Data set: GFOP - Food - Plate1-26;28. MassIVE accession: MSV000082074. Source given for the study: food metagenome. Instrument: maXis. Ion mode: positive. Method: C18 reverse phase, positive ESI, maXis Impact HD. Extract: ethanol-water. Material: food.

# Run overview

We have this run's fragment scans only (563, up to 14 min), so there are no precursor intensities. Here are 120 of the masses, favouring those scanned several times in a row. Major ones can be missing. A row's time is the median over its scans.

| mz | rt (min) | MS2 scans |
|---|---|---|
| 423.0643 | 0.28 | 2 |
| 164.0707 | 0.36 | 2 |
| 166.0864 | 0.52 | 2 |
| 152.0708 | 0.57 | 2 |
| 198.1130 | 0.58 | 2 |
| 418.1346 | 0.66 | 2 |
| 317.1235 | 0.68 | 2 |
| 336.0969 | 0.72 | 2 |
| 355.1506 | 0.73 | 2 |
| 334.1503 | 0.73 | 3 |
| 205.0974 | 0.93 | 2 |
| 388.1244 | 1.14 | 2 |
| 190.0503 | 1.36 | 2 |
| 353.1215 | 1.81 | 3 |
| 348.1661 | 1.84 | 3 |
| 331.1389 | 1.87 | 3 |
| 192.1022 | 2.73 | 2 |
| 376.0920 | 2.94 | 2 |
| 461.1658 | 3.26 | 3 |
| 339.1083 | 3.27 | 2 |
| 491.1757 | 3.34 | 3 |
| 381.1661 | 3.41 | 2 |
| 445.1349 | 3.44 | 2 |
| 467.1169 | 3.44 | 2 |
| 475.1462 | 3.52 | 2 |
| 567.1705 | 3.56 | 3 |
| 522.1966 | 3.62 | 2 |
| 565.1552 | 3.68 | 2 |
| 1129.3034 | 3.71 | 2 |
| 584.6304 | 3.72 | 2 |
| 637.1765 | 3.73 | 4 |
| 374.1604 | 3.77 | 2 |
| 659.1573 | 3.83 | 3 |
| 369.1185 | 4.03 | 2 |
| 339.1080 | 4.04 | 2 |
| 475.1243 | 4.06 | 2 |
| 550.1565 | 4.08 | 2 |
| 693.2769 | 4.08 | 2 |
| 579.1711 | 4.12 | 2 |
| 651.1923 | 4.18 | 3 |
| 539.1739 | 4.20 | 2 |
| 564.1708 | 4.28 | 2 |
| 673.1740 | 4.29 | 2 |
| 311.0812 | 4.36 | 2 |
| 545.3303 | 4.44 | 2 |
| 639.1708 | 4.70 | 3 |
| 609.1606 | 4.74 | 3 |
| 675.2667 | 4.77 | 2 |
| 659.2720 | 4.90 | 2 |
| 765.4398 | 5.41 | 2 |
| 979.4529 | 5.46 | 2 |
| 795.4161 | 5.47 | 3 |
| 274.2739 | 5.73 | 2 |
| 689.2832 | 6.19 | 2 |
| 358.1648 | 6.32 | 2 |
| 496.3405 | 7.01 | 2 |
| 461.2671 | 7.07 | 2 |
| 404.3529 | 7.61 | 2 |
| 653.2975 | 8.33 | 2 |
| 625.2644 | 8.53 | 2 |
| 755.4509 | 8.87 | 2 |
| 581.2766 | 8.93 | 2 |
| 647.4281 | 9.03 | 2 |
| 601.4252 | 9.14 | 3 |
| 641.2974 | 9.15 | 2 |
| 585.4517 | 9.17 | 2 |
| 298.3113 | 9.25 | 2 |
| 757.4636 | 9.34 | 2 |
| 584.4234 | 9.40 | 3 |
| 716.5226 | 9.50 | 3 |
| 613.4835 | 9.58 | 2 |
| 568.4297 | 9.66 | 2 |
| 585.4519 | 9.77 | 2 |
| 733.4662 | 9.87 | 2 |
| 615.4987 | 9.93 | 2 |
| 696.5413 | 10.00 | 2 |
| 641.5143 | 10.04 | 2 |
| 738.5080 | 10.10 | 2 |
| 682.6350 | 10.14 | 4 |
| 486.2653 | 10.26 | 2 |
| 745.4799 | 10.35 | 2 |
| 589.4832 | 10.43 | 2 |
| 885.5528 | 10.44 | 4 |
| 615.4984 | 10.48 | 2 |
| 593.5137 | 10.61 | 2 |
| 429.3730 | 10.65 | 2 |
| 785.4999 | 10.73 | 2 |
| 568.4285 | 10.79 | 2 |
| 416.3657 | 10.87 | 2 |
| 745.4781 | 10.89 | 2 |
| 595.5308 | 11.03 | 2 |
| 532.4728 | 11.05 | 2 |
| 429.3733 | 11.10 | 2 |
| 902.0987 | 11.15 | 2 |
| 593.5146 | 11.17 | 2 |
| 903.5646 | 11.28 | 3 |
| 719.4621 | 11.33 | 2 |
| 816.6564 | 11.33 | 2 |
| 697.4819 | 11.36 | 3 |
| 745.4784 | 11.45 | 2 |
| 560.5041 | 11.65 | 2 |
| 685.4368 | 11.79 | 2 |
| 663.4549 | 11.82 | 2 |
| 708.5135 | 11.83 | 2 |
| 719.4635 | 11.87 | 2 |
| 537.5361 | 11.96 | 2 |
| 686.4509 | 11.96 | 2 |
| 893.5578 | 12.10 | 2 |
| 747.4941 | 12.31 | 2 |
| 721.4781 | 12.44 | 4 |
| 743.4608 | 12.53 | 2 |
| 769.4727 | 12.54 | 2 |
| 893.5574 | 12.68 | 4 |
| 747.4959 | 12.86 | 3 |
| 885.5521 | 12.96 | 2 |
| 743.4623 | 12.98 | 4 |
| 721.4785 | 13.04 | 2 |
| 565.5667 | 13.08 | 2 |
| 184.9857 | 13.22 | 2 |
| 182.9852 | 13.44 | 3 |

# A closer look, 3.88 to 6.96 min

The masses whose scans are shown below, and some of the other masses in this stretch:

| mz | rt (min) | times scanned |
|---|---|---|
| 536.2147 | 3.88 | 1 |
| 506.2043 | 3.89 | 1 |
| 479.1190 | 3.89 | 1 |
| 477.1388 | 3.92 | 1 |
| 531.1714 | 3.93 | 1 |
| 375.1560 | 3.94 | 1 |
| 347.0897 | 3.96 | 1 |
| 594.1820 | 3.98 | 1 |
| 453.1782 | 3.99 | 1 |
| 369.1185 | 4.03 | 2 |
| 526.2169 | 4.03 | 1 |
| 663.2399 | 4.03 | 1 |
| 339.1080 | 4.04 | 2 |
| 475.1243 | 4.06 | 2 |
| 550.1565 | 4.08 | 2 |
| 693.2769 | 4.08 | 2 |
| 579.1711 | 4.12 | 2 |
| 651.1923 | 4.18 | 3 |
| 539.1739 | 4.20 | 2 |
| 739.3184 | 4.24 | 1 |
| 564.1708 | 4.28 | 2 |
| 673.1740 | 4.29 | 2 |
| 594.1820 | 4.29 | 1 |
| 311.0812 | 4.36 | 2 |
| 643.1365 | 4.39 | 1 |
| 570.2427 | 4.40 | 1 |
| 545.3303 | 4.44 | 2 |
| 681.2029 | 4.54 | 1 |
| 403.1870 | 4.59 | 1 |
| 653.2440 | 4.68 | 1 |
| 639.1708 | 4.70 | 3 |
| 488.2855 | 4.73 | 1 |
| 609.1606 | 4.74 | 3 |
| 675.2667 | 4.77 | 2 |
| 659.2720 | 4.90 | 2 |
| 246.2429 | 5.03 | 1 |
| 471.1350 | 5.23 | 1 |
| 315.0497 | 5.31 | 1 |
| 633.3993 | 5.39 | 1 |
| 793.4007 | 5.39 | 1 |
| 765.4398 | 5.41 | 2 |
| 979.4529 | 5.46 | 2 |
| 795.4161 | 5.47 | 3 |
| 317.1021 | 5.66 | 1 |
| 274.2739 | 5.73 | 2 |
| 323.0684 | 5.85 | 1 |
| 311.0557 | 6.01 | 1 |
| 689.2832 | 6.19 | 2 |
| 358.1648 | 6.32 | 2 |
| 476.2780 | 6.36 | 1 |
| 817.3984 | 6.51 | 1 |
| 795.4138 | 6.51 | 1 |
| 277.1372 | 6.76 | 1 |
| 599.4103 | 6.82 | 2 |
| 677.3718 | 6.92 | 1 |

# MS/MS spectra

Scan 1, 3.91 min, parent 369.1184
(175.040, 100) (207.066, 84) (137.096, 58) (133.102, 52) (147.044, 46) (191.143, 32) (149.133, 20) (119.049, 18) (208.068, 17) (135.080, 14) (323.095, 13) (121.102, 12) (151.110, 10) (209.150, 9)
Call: Mass differences fit C6H10O5 to 207.066. C17H21O9+; most likely C17H20O9 as [M+H]+. No structure assigned. Confidence 0.83. Likely class: Cinnamic acids and derivatives.

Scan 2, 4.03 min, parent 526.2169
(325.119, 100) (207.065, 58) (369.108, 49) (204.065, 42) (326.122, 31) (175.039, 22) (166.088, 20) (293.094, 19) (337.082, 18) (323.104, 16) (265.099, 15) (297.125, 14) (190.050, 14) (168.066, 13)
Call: Fragments with one fitting formula: 168.066 C8H10NO3+. Formula: undetermined. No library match.

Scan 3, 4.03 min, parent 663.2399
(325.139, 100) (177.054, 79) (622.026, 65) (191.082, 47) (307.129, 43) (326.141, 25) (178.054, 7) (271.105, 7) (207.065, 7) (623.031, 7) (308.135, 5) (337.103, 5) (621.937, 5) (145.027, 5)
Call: C31H39N2O14+; most likely C31H38N2O14 as [M+H]+. No structure assigned. Confidence 0.73.

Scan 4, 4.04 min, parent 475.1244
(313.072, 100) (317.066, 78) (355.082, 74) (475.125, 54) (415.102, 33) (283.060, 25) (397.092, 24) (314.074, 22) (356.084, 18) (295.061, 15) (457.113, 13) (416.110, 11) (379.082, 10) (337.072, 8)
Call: C23H23O11+; most likely C23H22O11 as [M+H]+. No structure assigned. Confidence 0.92.

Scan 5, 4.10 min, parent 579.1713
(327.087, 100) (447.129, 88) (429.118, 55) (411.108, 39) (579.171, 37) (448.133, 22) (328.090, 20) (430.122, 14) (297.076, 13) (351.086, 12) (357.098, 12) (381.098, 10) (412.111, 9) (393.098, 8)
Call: C27H31O14+; most likely C27H30O14 as [M+H]+. No structure assigned. Confidence 0.97.

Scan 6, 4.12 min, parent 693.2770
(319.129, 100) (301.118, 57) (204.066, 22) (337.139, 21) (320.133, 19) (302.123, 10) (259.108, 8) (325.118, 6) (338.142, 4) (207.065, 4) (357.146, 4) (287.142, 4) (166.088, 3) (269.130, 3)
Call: Best ion formula, uncertain: C35H41N4O11+. Confidence 0.74.

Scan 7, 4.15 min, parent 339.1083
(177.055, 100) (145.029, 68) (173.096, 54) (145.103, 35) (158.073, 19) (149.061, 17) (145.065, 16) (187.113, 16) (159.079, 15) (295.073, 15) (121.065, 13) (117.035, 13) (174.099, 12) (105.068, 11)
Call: Mass differences fit C6H10O5 to 177.055. C16H19O8+; most likely C16H18O8 as [M+H]+. No structure assigned. Confidence 0.76. Likely class: Cinnamic acids and derivatives.

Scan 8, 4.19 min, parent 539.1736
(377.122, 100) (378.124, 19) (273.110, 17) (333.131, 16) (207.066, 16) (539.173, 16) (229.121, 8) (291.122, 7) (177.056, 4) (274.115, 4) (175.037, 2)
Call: C23H32NaO13+; most likely C23H32O13 as [M+Na]+. No structure assigned. Confidence 0.95.

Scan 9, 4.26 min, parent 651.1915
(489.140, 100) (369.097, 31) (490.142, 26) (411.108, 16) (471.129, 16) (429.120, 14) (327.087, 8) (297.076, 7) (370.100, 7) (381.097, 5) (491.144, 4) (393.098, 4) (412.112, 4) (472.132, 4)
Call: C30H35O16+; most likely C30H34O16 as [M+H]+. No structure assigned. Confidence 0.98.

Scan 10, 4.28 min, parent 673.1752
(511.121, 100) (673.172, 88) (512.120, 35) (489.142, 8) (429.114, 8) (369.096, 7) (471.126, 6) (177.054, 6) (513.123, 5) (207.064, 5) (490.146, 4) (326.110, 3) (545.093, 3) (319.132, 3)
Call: C30H34NaO16+; most likely C30H34O16 as [M+Na]+. No structure assigned. Confidence 0.92.

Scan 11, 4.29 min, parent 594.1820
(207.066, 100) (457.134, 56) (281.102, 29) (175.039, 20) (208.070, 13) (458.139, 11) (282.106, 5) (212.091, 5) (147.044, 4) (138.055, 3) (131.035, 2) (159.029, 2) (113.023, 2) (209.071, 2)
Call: Best ion formula, uncertain: C27H32NO14+. Confidence 0.85.

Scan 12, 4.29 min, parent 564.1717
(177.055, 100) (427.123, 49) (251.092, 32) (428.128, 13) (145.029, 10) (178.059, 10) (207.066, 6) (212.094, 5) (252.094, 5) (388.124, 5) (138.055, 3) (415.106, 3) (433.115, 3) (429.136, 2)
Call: Composition C26H30NO13+; not identified further. Confidence 0.98.

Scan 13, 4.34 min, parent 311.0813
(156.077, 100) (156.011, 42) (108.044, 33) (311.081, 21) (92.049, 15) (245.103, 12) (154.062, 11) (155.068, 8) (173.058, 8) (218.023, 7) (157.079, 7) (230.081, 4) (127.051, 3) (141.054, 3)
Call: Likely Sulfadimethoxine, COc1cc(NS(=O)(=O)c2ccc(N)cc2)nc(OC)n1 (C12H14N4O4S, [M+H]+). Confidence 0.79.
Chance of each structure for C12H14N4O4S [M+H]+:
  Sulfadimethoxine, COc1cc(NS(=O)(=O)c2ccc(N)cc2)nc(OC)n1 0.79
  sulphamoprine, COc1cc(OC)nc(NS(=O)(=O)c2ccc(N)cc2)n1 0.09
  Sulfadoxine, COc1ncnc(NS(=O)(=O)c2ccc(N)cc2)c1OC 0.05
  something else 0.07

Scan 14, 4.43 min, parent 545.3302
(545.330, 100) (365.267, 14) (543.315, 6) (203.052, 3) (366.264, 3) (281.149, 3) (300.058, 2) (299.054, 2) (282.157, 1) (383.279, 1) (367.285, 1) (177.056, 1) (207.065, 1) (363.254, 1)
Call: Mass differences fit C6H12O6 to 365.267. Formula: undetermined. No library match.

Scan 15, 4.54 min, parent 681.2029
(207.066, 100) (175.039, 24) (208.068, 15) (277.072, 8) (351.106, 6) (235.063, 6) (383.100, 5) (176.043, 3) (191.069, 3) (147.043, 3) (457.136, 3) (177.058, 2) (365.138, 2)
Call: Best ion formula, uncertain: C31H37O17+. Confidence 0.81.

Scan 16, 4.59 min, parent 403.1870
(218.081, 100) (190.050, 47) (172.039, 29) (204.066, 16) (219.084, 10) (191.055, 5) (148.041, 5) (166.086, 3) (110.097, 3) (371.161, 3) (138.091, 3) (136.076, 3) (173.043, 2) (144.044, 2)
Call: C21H27N2O6+; most likely C21H26N2O6 as [M+H]+. No structure assigned. Confidence 0.85.

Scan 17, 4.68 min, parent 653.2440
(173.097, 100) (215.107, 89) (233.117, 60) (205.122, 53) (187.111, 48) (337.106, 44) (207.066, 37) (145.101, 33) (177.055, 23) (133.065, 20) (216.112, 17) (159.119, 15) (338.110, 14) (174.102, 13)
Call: Best ion formula, uncertain: C31H41O15+. Confidence 0.54.

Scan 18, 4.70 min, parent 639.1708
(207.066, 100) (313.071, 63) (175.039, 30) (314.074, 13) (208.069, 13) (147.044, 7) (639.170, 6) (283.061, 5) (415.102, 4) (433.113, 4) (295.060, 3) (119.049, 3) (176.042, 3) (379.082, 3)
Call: Tentatively COc1cc(C=CC(=O)OC2C(c3c(O)cc4oc(-c5ccc(O)cc5)cc(=O)c4c3O)OC(CO)C(O)C2O)cc(OC)c1O or a related isomer (C32H30O14, [M+H]+). Confidence 0.53. Likely class: Flavonoids.
Chance of each structure for C32H30O14 [M+H]+:
  COc1cc(C=CC(=O)OC2C(c3c(O)cc4oc(-c5ccc(O)cc5)cc(=O)c4c3O)OC(CO)C(O)C2O)cc(OC)c1O 0.35
  COc1cc(C=CC(=O)Oc2cc3oc(-c4ccc(O)cc4)cc(=O)c3c(O)c2C2OC(CO)C(O)C(O)C2O)cc(OC)c1O 0.04
  COc1cc(C=CC(=O)OCC2OC(c3c(O)cc4oc(-c5ccc(O)cc5)cc(=O)c4c3O)C(O)C(O)C2O)cc(OC)c1O (in silico) 0.03
  something else 0.58

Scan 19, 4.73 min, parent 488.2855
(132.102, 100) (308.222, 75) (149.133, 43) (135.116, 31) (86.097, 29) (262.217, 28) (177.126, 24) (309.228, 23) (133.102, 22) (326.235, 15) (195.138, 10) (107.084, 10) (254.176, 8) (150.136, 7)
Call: Mass differences fit C6H12O6 to 308.222. C24H42NO9+; most likely C24H41NO9 as [M+H]+. No structure assigned. Confidence 0.80. Likely class: Carboxylic acids and derivatives.

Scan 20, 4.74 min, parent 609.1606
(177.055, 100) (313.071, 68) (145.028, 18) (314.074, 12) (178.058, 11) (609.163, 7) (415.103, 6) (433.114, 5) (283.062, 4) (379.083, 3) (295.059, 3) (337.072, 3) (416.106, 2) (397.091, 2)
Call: C31H29O13+; most likely C31H28O13 as [M+H]+. No structure assigned. Confidence 1.00. Likely class: Flavonoids.
Chance of each structure for C31H28O13 [M+H]+:
  COc1cc(C=CC(=O)OC2C(c3c(O)cc(O)c4c(=O)cc(-c5ccc(O)cc5)oc34)OC(CO)C(O)C2O)ccc1O 0.26
  Vitexin 2''-O-(E)-ferulate, COc1cc(C=CC(=O)OC2C(c3c(O)cc4oc(-c5ccc(O)cc5)cc(=O)c4c3O)OC(CO)C(O)C2O)ccc1O 0.07
  something else 0.67

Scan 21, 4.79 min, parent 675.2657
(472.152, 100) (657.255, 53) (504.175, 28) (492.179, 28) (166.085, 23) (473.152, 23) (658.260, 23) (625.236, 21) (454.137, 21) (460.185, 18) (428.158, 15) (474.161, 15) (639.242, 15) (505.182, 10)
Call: C35H39N4O10+; most likely C35H38N4O10 as [M+H]+. No structure assigned. Confidence 0.95. Likely class: Tetrapyrroles and derivatives.

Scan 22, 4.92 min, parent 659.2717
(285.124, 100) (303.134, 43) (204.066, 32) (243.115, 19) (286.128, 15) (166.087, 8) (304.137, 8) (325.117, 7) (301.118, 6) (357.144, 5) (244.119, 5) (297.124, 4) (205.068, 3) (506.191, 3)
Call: C35H39N4O9+; most likely C35H38N4O9 as [M+H]+. No structure assigned. Confidence 0.91.
Chance of each structure for C35H38N4O9 [M+H]+:
  COC(=O)C1C(=O)c2c([nH]c(Cc3[nH]c(C=O)c(C)c3CCO)c2C)C1c1[nH]c(C=C2NC(=O)C(C3CO3)=C2C)c(C)c1CCC(=O)O (in silico) 0.20
  something else 0.80

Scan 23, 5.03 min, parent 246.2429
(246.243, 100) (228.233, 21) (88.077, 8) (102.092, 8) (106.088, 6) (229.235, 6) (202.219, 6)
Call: Mass differences fit H2O to 228.233. Composition C14H32NO2+; not identified further. A better scan would help confirm this. Confidence 0.96.
Chance of each structure:
  Myristic acid, CCCCCCCCCCCCCC(=O)O as [M+NH4]+ 0.16
  2-[decyl(2-hydroxyethyl)amino]ethanol, CCCCCCCCCCN(CCO)CCO as [M+H]+ 0.04
  something else 0.80

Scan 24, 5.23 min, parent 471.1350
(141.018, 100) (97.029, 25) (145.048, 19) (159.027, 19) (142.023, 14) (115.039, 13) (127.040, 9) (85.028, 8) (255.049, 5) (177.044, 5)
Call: Best ion formula, uncertain: C17H27O15+. Confidence 0.86.

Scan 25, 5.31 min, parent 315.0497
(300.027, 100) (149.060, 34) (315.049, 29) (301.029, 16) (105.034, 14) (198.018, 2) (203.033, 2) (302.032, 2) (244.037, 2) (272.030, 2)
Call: C16H11O7+; most likely C16H10O7 as [M+H]+. No structure assigned. Confidence 0.89.

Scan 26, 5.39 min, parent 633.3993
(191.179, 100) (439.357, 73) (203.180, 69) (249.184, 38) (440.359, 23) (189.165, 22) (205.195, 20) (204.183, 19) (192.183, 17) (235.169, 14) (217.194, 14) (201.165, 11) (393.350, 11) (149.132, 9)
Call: Likely Calenduloside E, CC1(C)CCC2(C(=O)O)CCC3(C)C(=CCC4C5(C)CCC(OC6OC(C(=O)O)C(O)C(O)C6O)C(C)(C)C5CCC43C)C2C1 or a close isomer (C36H56O9, [M+H]+). Confidence 0.79. Likely class: Prenol lipids.

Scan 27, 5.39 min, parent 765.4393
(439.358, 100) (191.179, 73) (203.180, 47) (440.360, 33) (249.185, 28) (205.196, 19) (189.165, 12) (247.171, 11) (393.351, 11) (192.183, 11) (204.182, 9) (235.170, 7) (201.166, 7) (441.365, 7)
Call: C41H65O13+; most likely C41H64O13 as [M+H]+. No structure assigned. Confidence 0.98. Likely class: Prenol lipids.
Chance of each structure for C41H64O13 [M+H]+:
  Momordin Ic, CC1(C)CCC2(C(=O)O)CCC3(C)C(=CCC4C5(C)CCC(OC6OC(C(=O)O)C(O)C(OC7OCC(O)C(O)C7O)C6O)C(C)(C)C5CCC43C)C2C1 0.26
  Narcissiflorine, CC1(C)CCC2(C(=O)O)CCC3(C)C(=CCC4C5(C)CCC(OC6OC(C(=O)O)C(OC7OC(CO)C(O)C7O)C(O)C6O)C(C)(C)C5CCC43C)C2C1 0.22
  CC1(C)CCC2(C(=O)O)CCC3(C)C(=CCC4C5(C)CCC(OC6OC(C(=O)O)C(O)C(O)C6OC6OCC(O)C(O)C6O)C(C)(C)C5CCC43C)C2C1 0.05
  something else 0.47

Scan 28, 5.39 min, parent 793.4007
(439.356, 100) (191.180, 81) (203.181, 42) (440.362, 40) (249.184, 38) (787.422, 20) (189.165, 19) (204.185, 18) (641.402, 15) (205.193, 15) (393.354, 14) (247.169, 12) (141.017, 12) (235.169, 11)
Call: Best ion formula, uncertain: C41H61O15+. Confidence 0.57.
Chance of each structure for C41H60O15 [M+H]+:
  Betavulgaroside II, CC1(C)CCC2(C(=O)O)CCC3(C)C(=CCC4C5(C)CCC(OC6OC(C(=O)O)C7OC(O)(C(=O)O)C(OCC(=O)O)OC7C6O)C(C)(C)C5CCC43C)C2C1 0.41
  something else 0.59

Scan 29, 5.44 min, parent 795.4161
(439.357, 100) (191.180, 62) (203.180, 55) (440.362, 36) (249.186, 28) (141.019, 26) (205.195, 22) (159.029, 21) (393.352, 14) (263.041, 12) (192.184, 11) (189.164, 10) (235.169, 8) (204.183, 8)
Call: C41H63O15+; most likely C41H62O15 as [M+H]+. No structure assigned. Confidence 0.90.
Chance of each structure for C41H62O15 [M+H]+:
  Betavulgaroside IV, CC1(C)CCC2(C(=O)O)CCC3(C)C(=CCC4C5(C)CCC(OC6OC(C(=O)O)C(O)C(OC(OCC(=O)O)C(O)C(=O)O)C6O)C(C)(C)C5CCC43C)C2C1 0.58
  something else 0.42

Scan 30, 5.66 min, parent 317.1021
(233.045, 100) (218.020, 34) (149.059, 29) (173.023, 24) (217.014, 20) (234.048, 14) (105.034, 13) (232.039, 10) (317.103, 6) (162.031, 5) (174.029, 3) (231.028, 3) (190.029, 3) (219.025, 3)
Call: Tentatively Byakangelicol, COc1c2ccoc2c(OCC2OC2(C)C)c2oc(=O)ccc12 or a related isomer (C17H16O6, [M+H]+). Confidence 0.59.
Chance of each structure for C17H16O6 [M+H]+:
  Byakangelicol, COc1c2ccoc2c(OCC2OC2(C)C)c2oc(=O)ccc12 0.14
  Isobyakangelicol, COc1c2ccoc2c(OCC(=O)C(C)C)c2oc(=O)ccc12 0.10
  Apaensin, C=C(C)C(O)COc1c2ccoc2c(OC)c2oc(=O)ccc12 0.05
  something else 0.71

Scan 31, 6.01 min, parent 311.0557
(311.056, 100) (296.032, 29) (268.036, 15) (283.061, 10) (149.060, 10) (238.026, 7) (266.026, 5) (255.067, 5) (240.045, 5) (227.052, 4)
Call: Composition C17H11O6+; not identified further. Confidence 0.94.
Chance of each structure:
  Boeravinone O, COc1cc(O)c2c(=O)c3c(oc2c1)C(O)Oc1c(O)cccc1-3 as [M+H-H2O]+ 0.22
  COc1c(O)c(O)cc2c3c(oc12)C(=O)c1ccccc1C3=O as [M+H]+ 0.05
  something else 0.73

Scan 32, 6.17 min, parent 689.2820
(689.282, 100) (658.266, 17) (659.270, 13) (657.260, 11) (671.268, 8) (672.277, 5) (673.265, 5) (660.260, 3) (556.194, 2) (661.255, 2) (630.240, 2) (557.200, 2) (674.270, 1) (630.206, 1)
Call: Mass differences fit CH2O to 659.270. Tentative formulas, best first: C39H42N2NaO8+, score 0.08. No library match.

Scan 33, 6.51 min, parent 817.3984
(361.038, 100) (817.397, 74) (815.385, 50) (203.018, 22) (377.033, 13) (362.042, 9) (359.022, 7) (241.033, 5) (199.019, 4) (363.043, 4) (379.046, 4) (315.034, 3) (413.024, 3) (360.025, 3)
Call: Likely Betavulgaroside IV, CC1(C)CCC2(C(=O)O)CCC3(C)C(=CCC4C5(C)CCC(OC6OC(C(=O)O)C(O)C(OC(OCC(=O)O)C(O)C(=O)O)C6O)C(C)(C)C5CCC43C)C2C1 or a close isomer (C41H62O15, [M+Na]+). Confidence 0.72.

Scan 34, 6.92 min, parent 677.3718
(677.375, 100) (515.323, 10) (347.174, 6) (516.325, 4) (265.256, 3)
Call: Best ion formula, uncertain: C31H58NaO14+.

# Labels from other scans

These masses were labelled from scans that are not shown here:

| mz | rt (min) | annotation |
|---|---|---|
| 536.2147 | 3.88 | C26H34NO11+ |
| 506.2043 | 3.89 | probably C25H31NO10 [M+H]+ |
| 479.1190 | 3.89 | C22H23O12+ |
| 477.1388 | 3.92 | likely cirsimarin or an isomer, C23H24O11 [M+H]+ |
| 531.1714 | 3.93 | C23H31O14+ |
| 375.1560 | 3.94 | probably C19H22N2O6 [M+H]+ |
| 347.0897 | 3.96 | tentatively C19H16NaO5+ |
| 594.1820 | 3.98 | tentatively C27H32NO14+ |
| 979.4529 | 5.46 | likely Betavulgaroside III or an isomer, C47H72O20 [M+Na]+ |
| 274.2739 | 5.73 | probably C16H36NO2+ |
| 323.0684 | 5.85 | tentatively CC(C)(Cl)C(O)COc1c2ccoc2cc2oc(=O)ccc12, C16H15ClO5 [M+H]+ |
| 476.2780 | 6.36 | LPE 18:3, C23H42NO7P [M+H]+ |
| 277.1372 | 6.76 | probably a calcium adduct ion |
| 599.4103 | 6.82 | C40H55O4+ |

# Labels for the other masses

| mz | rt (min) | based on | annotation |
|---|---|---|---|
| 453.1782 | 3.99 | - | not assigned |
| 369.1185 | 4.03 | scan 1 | probably C17H20O9 [M+H]+ |
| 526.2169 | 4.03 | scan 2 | not assigned |
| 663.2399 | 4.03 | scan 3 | probably C31H38N2O14 [M+H]+ |
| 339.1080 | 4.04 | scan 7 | probably C16H18O8 [M+H]+ |
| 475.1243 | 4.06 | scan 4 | probably C23H22O11 [M+H]+ |
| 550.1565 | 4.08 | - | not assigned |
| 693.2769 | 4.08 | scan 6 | tentatively C35H41N4O11+ |
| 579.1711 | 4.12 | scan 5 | probably C27H30O14 [M+H]+ |
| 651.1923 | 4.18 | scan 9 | probably C30H34O16 [M+H]+ |
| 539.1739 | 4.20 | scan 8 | probably C23H32O13 [M+Na]+ |
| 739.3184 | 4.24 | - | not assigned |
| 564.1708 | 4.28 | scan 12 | C26H30NO13+ |
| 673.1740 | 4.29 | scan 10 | probably C30H34O16 [M+Na]+ |
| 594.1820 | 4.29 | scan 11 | tentatively C27H32NO14+ |
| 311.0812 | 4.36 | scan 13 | likely Sulfadimethoxine, C12H14N4O4S [M+H]+, often an added standard |
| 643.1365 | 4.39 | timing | probably [2M+Na]+ of the molecule that gives 311.0812 (likely Sulfadimethoxine), often an added standard |
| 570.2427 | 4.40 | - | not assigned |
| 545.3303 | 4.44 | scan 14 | not assigned |
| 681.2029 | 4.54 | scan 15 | tentatively C31H37O17+ |
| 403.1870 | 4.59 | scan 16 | probably C21H26N2O6 [M+H]+ |
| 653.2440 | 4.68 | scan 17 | tentatively C31H41O15+ |
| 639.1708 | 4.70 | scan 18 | tentatively COc1cc(C=CC(=O)OC2C(c3c(O)cc4oc(-c5ccc(O)cc5)cc(=O)c4c3O)OC(CO)C(O)C2O)cc(OC)c1O or an isomer, C32H30O14 [M+H]+ |
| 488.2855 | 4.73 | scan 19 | probably C24H41NO9 [M+H]+ |
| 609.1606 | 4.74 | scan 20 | probably C31H28O13 [M+H]+ |
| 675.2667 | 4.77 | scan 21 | probably C35H38N4O10 [M+H]+ |
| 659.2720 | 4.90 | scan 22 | probably C35H38N4O9 [M+H]+ |
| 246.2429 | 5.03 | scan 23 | probably C14H32NO2+ |
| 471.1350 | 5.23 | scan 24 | tentatively C17H27O15+ |
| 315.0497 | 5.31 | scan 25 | probably C16H10O7 [M+H]+ |
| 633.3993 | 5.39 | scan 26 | likely Calenduloside E or an isomer, C36H56O9 [M+H]+ |
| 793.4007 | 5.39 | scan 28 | tentatively C41H61O15+ |
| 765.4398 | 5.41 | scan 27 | probably C41H64O13 [M+H]+ |
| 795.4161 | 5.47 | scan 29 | probably C41H62O15 [M+H]+ |
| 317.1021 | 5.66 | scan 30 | tentatively Byakangelicol or an isomer, C17H16O6 [M+H]+ |
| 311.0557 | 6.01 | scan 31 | C17H11O6+ |
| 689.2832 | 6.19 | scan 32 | not assigned |
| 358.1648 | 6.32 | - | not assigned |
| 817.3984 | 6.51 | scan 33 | likely Betavulgaroside IV or an isomer, C41H62O15 [M+Na]+ |
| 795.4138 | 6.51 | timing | probably [M+H]+ of the molecule that gives 817.3984 (likely Betavulgaroside IV or an isomer) |
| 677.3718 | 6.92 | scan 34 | tentatively C31H58NaO14+ |

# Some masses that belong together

- At 4.36 min, 2 masses probably come from one molecule, likely Sulfadimethoxine (C12H14N4O4S), often an added standard: 311.0812 [M+H]+ and 643.1365 [2M+Na]+.
- At 6.51 min, 2 masses probably come from one molecule, likely Betavulgaroside IV or an isomer (C41H62O15): 817.3984 [M+Na]+ and 795.4138 [M+H]+.